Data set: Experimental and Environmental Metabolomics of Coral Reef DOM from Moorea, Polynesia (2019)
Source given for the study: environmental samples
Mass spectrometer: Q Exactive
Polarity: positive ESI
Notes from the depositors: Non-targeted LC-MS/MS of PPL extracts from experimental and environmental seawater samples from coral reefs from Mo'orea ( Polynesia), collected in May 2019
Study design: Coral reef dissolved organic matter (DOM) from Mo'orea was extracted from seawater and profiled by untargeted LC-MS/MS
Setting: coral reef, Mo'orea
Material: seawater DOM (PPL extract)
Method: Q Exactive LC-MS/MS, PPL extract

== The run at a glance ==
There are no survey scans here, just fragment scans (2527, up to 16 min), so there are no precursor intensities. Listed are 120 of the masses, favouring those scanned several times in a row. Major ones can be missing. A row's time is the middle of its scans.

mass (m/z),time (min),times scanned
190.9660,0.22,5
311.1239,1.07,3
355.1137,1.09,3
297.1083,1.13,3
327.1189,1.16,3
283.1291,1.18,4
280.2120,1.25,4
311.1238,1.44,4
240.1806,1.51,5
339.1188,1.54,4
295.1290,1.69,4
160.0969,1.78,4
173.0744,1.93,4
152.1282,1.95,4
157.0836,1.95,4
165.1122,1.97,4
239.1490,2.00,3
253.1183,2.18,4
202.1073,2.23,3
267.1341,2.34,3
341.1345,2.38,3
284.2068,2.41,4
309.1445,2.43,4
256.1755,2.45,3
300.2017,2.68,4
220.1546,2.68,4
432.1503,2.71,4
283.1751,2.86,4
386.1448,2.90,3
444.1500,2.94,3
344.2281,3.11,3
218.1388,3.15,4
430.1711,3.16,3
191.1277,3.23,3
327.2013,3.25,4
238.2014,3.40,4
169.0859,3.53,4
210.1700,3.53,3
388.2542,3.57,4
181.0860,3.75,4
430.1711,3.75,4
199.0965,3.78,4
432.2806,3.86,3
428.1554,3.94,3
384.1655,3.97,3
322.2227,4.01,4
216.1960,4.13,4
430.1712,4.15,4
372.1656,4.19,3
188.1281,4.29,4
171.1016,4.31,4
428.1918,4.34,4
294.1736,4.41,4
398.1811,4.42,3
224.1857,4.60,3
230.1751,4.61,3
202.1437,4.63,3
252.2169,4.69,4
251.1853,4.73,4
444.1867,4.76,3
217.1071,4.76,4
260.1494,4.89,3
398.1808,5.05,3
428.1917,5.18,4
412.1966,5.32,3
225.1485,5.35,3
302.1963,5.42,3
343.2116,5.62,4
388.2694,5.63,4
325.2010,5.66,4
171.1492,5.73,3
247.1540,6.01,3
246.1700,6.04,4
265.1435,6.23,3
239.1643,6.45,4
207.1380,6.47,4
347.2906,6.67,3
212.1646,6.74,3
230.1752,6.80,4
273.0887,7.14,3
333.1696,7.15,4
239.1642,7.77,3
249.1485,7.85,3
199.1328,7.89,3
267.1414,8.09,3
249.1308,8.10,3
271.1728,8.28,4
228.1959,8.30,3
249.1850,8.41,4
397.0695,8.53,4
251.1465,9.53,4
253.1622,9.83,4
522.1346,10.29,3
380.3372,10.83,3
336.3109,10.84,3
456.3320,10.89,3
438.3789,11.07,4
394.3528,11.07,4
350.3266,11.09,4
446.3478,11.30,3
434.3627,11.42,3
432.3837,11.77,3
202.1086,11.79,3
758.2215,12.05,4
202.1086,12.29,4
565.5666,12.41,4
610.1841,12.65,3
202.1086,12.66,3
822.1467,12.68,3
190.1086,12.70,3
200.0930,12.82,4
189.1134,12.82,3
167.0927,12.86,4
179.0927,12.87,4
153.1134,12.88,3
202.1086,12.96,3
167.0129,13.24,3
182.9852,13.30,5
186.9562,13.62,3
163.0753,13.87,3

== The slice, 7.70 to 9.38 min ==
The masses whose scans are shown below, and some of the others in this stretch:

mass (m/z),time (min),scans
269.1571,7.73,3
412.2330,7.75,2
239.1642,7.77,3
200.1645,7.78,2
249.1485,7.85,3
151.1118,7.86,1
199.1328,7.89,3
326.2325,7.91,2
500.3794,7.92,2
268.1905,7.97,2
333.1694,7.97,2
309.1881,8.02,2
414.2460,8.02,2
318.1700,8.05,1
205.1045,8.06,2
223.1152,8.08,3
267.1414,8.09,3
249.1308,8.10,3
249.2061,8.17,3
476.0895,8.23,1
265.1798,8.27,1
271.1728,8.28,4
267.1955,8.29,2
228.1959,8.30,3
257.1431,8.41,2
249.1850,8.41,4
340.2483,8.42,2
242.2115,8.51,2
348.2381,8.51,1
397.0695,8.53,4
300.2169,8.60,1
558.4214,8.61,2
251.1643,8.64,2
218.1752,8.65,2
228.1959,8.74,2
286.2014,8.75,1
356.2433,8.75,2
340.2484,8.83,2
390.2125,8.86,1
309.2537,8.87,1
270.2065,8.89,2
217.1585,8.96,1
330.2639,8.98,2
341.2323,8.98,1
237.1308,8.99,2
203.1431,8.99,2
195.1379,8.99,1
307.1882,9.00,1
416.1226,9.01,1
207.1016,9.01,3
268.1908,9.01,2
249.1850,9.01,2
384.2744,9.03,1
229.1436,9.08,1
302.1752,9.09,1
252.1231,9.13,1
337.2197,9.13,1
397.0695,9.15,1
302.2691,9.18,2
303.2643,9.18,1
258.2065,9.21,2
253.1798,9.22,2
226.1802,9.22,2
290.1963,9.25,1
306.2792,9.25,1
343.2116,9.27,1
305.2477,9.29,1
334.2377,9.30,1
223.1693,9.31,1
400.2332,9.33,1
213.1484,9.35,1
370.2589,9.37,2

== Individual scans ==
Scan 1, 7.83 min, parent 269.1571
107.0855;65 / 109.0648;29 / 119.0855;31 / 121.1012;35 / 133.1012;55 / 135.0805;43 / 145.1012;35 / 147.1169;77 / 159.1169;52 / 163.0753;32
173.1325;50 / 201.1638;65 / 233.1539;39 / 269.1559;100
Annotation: Ion formula C15H25O2S+; adduct and structure open. (p = 0.91).
Peak assignments: 269.1559 precursor | 233.1539 C15H21O2+ | 201.1638 C15H21+ | 173.1325 C13H17+ | 163.0753 C10H11O2+ | 159.1169 C12H15+ | 147.1169 C11H15+ | 145.1012 C11H13+ | 135.0805 C9H11O+ | 133.1012 C10H13+ | 121.1012 C9H13+ | 119.0855 C9H11+ | 109.0648 C7H9O+ | 107.0855 C8H11+

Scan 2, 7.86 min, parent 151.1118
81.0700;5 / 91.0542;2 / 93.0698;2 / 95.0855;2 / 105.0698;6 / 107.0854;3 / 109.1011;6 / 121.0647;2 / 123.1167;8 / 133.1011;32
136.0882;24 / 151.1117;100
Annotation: Ion formula C10H15O+; adduct and structure open. (p = 1.00).
Peak assignments: 151.1117 precursor | 136.0882 C9H12O+• | 133.1011 C10H13+ | 123.1167 C9H15+ | 121.0647 C8H9O+ | 109.1011 C8H13+ | 107.0854 C8H11+ | 105.0698 C8H9+ | 95.0855 C7H11+ | 93.0698 C7H9+ | 91.0542 C7H7+ | 81.0700 C6H9+

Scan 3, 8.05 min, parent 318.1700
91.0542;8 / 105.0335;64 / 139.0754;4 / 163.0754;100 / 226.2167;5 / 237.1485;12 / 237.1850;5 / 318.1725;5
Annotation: Ion formula C18H24NO4+; adduct and structure open. (p = 0.99).
Peak assignments: 318.1725 precursor | 237.1485 C14H21O3+ | 163.0754 C10H11O2+ | 139.0754 C8H11O2+ | 105.0335 C7H5O+ | 91.0542 C7H7+

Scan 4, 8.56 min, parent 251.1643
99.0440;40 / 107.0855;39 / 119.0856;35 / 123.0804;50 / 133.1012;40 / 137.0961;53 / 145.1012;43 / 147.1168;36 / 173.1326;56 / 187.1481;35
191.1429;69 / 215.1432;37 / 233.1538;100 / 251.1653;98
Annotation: Level 3: related to the [M+H]+ ion of Damsin, C=C1C(=O)OC2C1CCC(C)C1CCC(=O)C12C, with +H2 (+2.0157 Da). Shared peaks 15, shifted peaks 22. Ion C15H23O3+, neutral C15H22O3. Likely change: two more hydrogens (a reduced form). The scaffold is a hypothesis.
Peak assignments: 251.1653 precursor | 233.1538 C15H21O2+ | 215.1432 C15H19O+ | 191.1429 C13H19O+ | 187.1481 C14H19+ | 173.1326 C13H17+ | 147.1168 C11H15+ | 145.1012 C11H13+ | 137.0961 C9H13O+ | 133.1012 C10H13+ | 123.0804 C8H11O+ | 119.0856 C9H11+ | 107.0855 C8H11+

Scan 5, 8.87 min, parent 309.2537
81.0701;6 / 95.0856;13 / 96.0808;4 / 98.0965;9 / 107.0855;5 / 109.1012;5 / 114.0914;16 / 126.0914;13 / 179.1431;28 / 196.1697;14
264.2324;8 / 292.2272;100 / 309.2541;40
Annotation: Ion formula C18H33N2O2+; adduct and structure open. (p = 0.98).
Peak assignments: 309.2541 precursor | 292.2272 C18H30NO2+ | 264.2324 C17H30NO+ | 196.1697 C12H22NO+ | 179.1431 C12H19O+ | 126.0914 C7H12NO+ | 114.0914 C6H12NO+ | 109.1012 C8H13+ | 107.0855 C8H11+ | 98.0965 C6H12N+ | 96.0808 C6H10N+ | 95.0856 C7H11+ | 81.0701 C6H9+

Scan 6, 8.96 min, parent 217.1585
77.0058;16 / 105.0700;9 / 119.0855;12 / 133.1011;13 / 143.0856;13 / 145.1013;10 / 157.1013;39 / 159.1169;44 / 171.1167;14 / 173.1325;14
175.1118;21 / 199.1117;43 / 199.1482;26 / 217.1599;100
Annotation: Ion formula C15H21O+; adduct and structure open. (p = 0.97).
Peak assignments: 217.1599 precursor | 199.1482 C15H19+ | 175.1118 C12H15O+ | 173.1325 C13H17+ | 171.1167 C13H15+ | 159.1169 C12H15+ | 157.1013 C12H13+ | 145.1013 C11H13+ | 143.0856 C11H11+ | 133.1011 C10H13+ | 119.0855 C9H11+ | 105.0700 C8H9+

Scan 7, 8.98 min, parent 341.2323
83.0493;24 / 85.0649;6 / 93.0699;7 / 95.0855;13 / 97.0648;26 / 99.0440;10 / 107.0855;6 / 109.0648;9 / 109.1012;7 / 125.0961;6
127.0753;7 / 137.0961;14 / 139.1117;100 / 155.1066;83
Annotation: Ion formula C19H33O5+; adduct and structure open. (p = 0.91).
Peak assignments: 155.1066 C9H15O2+ | 139.1117 C9H15O+ | 137.0961 C9H13O+ | 127.0753 C7H11O2+ | 125.0961 C8H13O+ | 109.1012 C8H13+ | 109.0648 C7H9O+ | 107.0855 C8H11+ | 99.0440 C5H7O2+ | 97.0648 C6H9O+ | 95.0855 C7H11+ | 93.0699 C7H9+ | 85.0649 C5H9O+ | 83.0493 C5H7O+

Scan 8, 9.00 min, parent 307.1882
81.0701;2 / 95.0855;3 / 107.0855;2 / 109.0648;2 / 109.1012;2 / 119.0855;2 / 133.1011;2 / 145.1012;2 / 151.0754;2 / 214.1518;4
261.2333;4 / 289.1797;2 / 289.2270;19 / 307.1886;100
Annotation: Ion formula probably C16H28NaO4+.

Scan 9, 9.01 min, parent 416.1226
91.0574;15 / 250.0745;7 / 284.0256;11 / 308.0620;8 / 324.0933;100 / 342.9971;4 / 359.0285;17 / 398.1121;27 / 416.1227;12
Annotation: Mass differences fit H2O to 398.1121. Ranked ion formulas (unconfirmed): C14H26NO11S+, score 0.09.

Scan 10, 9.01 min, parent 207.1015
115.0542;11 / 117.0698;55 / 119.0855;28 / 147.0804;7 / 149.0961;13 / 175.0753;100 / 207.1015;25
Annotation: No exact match. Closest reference: Sinapyl alcohol, COc1cc(C=CCO)cc(OC)c1O ([M+H-H2O]+ 193.0859), shifted by +14.0157 (+CH2). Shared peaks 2, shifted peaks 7. Ion formula C12H15O3+. The link is tentative.
Peak assignments: 207.1015 precursor | 175.0753 C11H11O2+ | 147.0804 C10H11O+ | 119.0855 C9H11+ | 117.0698 C9H9+ | 115.0542 C9H7+

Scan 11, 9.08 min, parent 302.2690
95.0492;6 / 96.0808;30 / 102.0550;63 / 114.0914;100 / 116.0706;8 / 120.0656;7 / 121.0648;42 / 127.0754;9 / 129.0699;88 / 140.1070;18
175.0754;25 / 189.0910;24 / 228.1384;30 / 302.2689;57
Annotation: [M+H]+ of C17H35NO3; probably CCCCCCCCCCCCCNC(C(=O)O)C(C)O or a near isomer. (p = 0.76).
Chance of each structure for C17H35NO3 [M+H]+: CCCCCCCCCCCCCNC(C(=O)O)C(C)O: 0.16 | none of these: 0.84
Peak assignments: 302.2689 precursor | 140.1070 C8H14NO+ | 127.0754 C7H11O2+ | 121.0648 C8H9O+ | 120.0656 C4H10NO3+ | 116.0706 C5H10NO2+ | 114.0914 C6H12NO+ | 102.0550 C4H8NO2+ | 96.0808 C6H10N+ | 95.0492 C6H7O+

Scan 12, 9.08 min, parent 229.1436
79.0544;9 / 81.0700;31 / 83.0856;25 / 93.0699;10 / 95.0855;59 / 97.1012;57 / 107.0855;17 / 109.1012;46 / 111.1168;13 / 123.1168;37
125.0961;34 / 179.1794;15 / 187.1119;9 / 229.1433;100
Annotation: Likely formula C12H20O4 ([M+H]+, ion C12H21O4+). (p = 0.83).
Peak assignments: 229.1433 precursor | 125.0961 C8H13O+ | 123.1168 C9H15+ | 111.1168 C8H15+ | 109.1012 C8H13+ | 107.0855 C8H11+ | 97.1012 C7H13+ | 95.0855 C7H11+ | 93.0699 C7H9+ | 83.0856 C6H11+ | 81.0700 C6H9+ | 79.0544 C6H7+

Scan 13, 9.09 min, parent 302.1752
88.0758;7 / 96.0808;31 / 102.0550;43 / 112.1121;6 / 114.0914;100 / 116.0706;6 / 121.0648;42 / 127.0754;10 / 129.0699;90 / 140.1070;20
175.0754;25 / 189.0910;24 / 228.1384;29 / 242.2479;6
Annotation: Likely formula C18H23NO3 ([M+H]+, ion C18H24NO3+). (p = 0.89).
Peak assignments: 228.1384 C15H18NO+ | 189.0910 C12H13O2+ | 175.0754 C11H11O2+ | 140.1070 C8H14NO+ | 129.0699 C10H9+ | 127.0754 C7H11O2+ | 121.0648 C8H9O+ | 116.0706 C5H10NO2+ | 114.0914 C6H12NO+ | 112.1121 C7H14N+ | 102.0550 C4H8NO2+ | 96.0808 C6H10N+ | 88.0758 C4H10NO+

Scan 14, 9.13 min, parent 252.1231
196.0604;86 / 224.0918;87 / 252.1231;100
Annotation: Likely CCOC(=O)c1cc(C(=O)OCC)c(C)nc1C (C13H17NO4, [M+H]+). (p = 0.73).
Chance of each structure for C13H17NO4 [M+H]+: CCOC(=O)c1cc(C(=O)OCC)c(C)nc1C: 0.73 | diethyl 2-ethylpyridine-3,5-dicarboxylate, CCOC(=O)c1cnc(CC)c(C(=O)OCC)c1: 0.08 | none of these: 0.19
Peak assignments: 252.1231 precursor | 224.0918 C11H14NO4+ | 196.0604 C9H10NO4+

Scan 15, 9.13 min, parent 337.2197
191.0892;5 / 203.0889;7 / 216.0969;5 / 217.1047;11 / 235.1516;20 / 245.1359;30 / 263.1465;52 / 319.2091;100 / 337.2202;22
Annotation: Mass differences fit H2O to 319.2091. Ranked ion formulas (unconfirmed): C20H33O2S+, score 0.87. Under C20H33O2S+: fragments: 319.2091 C20H31OS+, 263.1465 C16H23OS+, 235.1516 C15H23S+, 191.0892 C12H15S+.

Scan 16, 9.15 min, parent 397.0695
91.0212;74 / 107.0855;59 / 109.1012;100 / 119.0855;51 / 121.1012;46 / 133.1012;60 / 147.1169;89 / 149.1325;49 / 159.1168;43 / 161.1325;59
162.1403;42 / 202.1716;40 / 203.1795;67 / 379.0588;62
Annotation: Mass differences fit H2O to 379.0588. By mass alone: 161.1325 C12H17+, 159.1168 C12H15+, 149.1325 C11H17+, 147.1169 C11H15+, 133.1012 C10H13+, 121.1012 C9H13+, 119.0855 C9H11+, 109.1012 C8H13+, 107.0855 C8H11+. Ranked ion formulas (unconfirmed): C16H22BrN4OS+, score 0.42.

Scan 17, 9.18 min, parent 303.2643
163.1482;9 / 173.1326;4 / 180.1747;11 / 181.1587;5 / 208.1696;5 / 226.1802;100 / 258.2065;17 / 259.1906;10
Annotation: Ion formula probably C16H35N2O3+. (p = 0.60).
Peak assignments: 258.2065 C14H28NO3+ | 226.1802 C13H24NO2+ | 208.1696 C13H22NO+ | 163.1482 C12H19+

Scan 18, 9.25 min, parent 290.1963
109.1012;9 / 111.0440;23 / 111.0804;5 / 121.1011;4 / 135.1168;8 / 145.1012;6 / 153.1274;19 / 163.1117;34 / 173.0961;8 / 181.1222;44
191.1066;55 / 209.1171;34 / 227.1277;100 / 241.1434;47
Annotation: Level 3: related to the [M+NH4]+ ion of 4-Oxododecanedioic acid, O=C(O)CCCCCCCC(=O)CCC(=O)O, with +C2H4 (+28.0313 Da). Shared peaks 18, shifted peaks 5. Formula C14H24O5, [M+NH4]+. The scaffold is a hypothesis.
Peak assignments: 227.1277 C12H19O4+ | 209.1171 C12H17O3+ | 191.1066 C12H15O2+ | 181.1222 C11H17O2+ | 173.0961 C12H13O+ | 163.1117 C11H15O+ | 153.1274 C10H17O+ | 145.1012 C11H13+ | 135.1168 C10H15+ | 121.1011 C9H13+ | 111.0804 C7H11O+ | 111.0440 C6H7O2+ | 109.1012 C8H13+

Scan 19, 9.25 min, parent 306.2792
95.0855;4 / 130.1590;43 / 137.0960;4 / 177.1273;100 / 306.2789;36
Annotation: Likely formula C20H35NO ([M+H]+, ion C20H36NO+). (p = 0.78). Class: Benzene and substituted derivatives.
Chance of each structure for C20H35NO [M+H]+: 2-tert-butyl-6-[(dibutylamino)methyl]-4-methylphenol, CCCCN(CCCC)Cc1cc(C)cc(C(C)(C)C)c1O: 0.34 | 2-tert-butyl-4-[(dibutylamino)methyl]-6-methylphenol, CCCCN(CCCC)Cc1cc(C)c(O)c(C(C)(C)C)c1: 0.04 | none of these: 0.62
Peak assignments: 306.2789 precursor | 177.1273 C12H17O+ | 137.0960 C9H13O+ | 130.1590 C8H20N+ | 95.0855 C7H11+

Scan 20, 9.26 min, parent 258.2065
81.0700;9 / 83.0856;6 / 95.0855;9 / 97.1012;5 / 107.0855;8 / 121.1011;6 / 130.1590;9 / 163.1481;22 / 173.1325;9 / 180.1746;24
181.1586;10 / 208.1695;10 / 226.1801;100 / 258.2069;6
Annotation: Ion formula C14H28NO3+; adduct and structure open. (p = 1.00).
Peak assignments: 258.2069 precursor | 226.1801 C13H24NO2+ | 208.1695 C13H22NO+ | 181.1586 C12H21O+ | 180.1746 C12H22N+ | 173.1325 C13H17+ | 163.1481 C12H19+ | 130.1590 C8H20N+ | 121.1011 C9H13+ | 107.0855 C8H11+ | 97.1012 C7H13+ | 95.0855 C7H11+ | 83.0856 C6H11+ | 81.0700 C6H9+

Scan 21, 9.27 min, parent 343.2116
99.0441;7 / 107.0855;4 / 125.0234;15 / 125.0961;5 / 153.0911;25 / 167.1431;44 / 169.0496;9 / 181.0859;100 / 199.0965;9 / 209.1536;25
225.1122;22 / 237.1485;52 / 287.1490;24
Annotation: Ion formula C18H31O6+; adduct and structure open. (p = 0.97).
Peak assignments: 287.1490 C14H23O6+ | 237.1485 C14H21O3+ | 225.1122 C12H17O4+ | 209.1536 C13H21O2+ | 199.0965 C10H15O4+ | 181.0859 C10H13O3+ | 169.0496 C8H9O4+ | 167.1431 C11H19O+ | 153.0911 C9H13O2+ | 125.0961 C8H13O+ | 125.0234 C6H5O3+ | 107.0855 C8H11+ | 99.0441 C5H7O2+

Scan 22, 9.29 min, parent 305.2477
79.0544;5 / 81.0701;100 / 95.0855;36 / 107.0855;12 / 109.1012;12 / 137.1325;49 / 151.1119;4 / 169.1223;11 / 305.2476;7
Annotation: Likely formula C20H32O2 ([M+H]+, ion C20H33O2+). (p = 0.84). Class: Prenol lipids.
Chance of each structure for C20H32O2 [M+H]+: C=CCC12CCCC1(OC1CC3CCC1(C)C3(C)C)OCC2: 0.08 | CC1=CCC(CCOC(=O)CC2CC=C(C)C2(C)C)C1(C)C: 0.04 | CC(C)=CC1C(C(=O)OC2CC3CCC2(C)C3(C)C)C1(C)C: 0.04 | CC1(C)C2CCC(C2)C1C(=O)OC1CC2CCC1(C)C2(C)C: 0.03 | none of these: 0.81
Peak assignments: 305.2476 precursor | 169.1223 C10H17O2+ | 151.1119 C10H15O+ | 137.1325 C10H17+ | 109.1012 C8H13+ | 107.0855 C8H11+ | 95.0855 C7H11+ | 81.0701 C6H9+ | 79.0544 C6H7+

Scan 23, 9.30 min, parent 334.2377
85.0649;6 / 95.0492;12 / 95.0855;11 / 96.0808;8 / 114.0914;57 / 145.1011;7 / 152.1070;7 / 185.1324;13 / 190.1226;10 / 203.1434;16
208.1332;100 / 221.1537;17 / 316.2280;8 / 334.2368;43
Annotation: Ion formula C20H32NO3+; adduct and structure open. (p = 1.00).
Peak assignments: 334.2368 precursor | 316.2280 C20H30NO2+ | 221.1537 C14H21O2+ | 208.1332 C12H18NO2+ | 203.1434 C14H19O+ | 190.1226 C12H16NO+ | 185.1324 C14H17+ | 152.1070 C9H14NO+ | 145.1011 C11H13+ | 114.0914 C6H12NO+ | 96.0808 C6H10N+ | 95.0855 C7H11+ | 95.0492 C6H7O+ | 85.0649 C5H9O+

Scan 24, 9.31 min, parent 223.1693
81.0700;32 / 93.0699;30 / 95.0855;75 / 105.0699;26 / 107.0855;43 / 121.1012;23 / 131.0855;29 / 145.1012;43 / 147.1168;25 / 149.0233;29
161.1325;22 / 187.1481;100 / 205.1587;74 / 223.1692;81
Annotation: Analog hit: 5-hydroxyculmorin | CC1(C)C(O)CCC2(C)C3C(O)CC2(C)C(O)C31 | [M+H-H2O]+ | delta -14.0157 | -CH2. 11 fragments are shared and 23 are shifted. Ion formula C14H23O2+. The formula is firmer than the structure.
Peak assignments: 223.1692 precursor | 205.1587 C14H21O+ | 187.1481 C14H19+ | 161.1325 C12H17+ | 147.1168 C11H15+ | 145.1012 C11H13+ | 121.1012 C9H13+ | 107.0855 C8H11+ | 105.0699 C8H9+ | 95.0855 C7H11+ | 93.0699 C7H9+ | 81.0700 C6H9+

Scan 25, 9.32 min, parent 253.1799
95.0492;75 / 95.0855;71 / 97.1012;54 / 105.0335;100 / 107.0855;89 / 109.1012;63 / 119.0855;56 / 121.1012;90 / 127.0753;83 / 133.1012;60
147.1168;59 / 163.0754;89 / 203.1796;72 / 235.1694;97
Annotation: Likely formula C15H24O3 ([M+H]+, ion C15H25O3+). (p = 0.96).
Peak assignments: 235.1694 C15H23O2+ | 147.1168 C11H15+ | 133.1012 C10H13+ | 127.0753 C7H11O2+ | 121.1012 C9H13+ | 119.0855 C9H11+ | 109.1012 C8H13+ | 107.0855 C8H11+ | 105.0335 C7H5O+ | 97.1012 C7H13+ | 95.0855 C7H11+ | 95.0492 C6H7O+

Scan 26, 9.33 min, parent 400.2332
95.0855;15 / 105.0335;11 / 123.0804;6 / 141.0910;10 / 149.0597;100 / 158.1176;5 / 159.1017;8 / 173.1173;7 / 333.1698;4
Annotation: Ion formula C20H34NO7+; adduct and structure open. (p = 0.98).
Peak assignments: 333.1698 C19H25O5+ | 173.1173 C9H17O3+ | 159.1017 C8H15O3+ | 158.1176 C8H16NO2+ | 149.0597 C9H9O2+ | 141.0910 C8H13O2+ | 123.0804 C8H11O+ | 105.0335 C7H5O+ | 95.0855 C7H11+

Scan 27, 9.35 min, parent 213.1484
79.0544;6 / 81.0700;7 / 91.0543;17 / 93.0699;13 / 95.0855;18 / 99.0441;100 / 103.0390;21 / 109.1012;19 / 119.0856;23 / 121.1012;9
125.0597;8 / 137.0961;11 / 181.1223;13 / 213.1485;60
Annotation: Ion formula C12H21O3+; adduct and structure open. (p = 1.00).
Peak assignments: 213.1485 precursor | 181.1223 C11H17O2+ | 137.0961 C9H13O+ | 125.0597 C7H9O2+ | 121.1012 C9H13+ | 119.0856 C9H11+ | 109.1012 C8H13+ | 103.0390 C4H7O3+ | 99.0441 C5H7O2+ | 95.0855 C7H11+ | 93.0699 C7H9+ | 91.0543 C7H7+ | 81.0700 C6H9+ | 79.0544 C6H7+

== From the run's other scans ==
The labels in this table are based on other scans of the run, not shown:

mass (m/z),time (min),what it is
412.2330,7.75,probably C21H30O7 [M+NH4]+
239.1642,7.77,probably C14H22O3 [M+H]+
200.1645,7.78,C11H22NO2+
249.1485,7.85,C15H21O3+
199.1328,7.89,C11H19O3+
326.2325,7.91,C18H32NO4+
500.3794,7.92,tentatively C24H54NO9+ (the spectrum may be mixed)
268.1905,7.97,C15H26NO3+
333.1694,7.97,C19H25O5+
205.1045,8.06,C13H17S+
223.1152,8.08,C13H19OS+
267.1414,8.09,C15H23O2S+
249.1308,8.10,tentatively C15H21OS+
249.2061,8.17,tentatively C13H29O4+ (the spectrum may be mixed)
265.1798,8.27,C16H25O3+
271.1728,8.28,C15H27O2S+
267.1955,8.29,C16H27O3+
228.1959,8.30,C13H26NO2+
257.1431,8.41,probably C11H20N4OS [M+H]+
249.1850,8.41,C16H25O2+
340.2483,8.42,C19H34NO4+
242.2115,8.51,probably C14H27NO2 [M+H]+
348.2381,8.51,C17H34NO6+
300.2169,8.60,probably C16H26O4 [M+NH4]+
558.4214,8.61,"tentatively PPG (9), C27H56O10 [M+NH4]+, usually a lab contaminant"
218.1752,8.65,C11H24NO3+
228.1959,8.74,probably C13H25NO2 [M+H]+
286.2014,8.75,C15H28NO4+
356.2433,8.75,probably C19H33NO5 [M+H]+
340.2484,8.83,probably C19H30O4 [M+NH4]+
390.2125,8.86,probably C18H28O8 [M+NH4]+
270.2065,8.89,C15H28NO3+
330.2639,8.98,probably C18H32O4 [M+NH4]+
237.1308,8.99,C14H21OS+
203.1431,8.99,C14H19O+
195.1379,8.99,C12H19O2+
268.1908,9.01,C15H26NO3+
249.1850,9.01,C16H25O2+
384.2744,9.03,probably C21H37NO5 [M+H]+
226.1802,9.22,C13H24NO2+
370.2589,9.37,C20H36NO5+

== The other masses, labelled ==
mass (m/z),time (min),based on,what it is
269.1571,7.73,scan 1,C15H25O2S+
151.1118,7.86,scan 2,C10H15O+
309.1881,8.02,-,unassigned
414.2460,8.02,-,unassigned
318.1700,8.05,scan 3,C18H24NO4+
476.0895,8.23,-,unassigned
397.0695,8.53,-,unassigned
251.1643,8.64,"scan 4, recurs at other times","probably C15H22O3 [M+H]+ (perhaps background, or a peak's tail)"
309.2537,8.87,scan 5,C18H33N2O2+
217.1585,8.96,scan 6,C15H21O+
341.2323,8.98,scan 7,C19H33O5+
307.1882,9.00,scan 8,tentatively C16H28NaO4+
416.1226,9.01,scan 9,unassigned
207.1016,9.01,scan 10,C12H15O3+
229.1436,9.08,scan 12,probably C12H20O4 [M+H]+
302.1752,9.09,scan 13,probably C18H23NO3 [M+H]+
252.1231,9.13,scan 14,"likely CCOC(=O)c1cc(C(=O)OCC)c(C)nc1C, C13H17NO4 [M+H]+"
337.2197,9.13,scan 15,unassigned
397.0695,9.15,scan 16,unassigned
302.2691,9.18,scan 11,"likely CCCCCCCCCCCCCNC(C(=O)O)C(C)O or an isomer, C17H35NO3 [M+H]+"
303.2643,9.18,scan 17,tentatively C16H35N2O3+
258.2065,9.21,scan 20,C14H28NO3+
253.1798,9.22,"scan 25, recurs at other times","probably C15H24O3 [M+H]+ (perhaps background, or a peak's tail)"
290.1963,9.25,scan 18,probably C14H24O5 [M+NH4]+
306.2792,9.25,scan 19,probably C20H35NO [M+H]+
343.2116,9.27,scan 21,C18H31O6+
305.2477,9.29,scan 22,probably C20H32O2 [M+H]+
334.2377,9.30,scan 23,C20H32NO3+
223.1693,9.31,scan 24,C14H23O2+
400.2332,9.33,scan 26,C20H34NO7+
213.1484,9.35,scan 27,C12H21O3+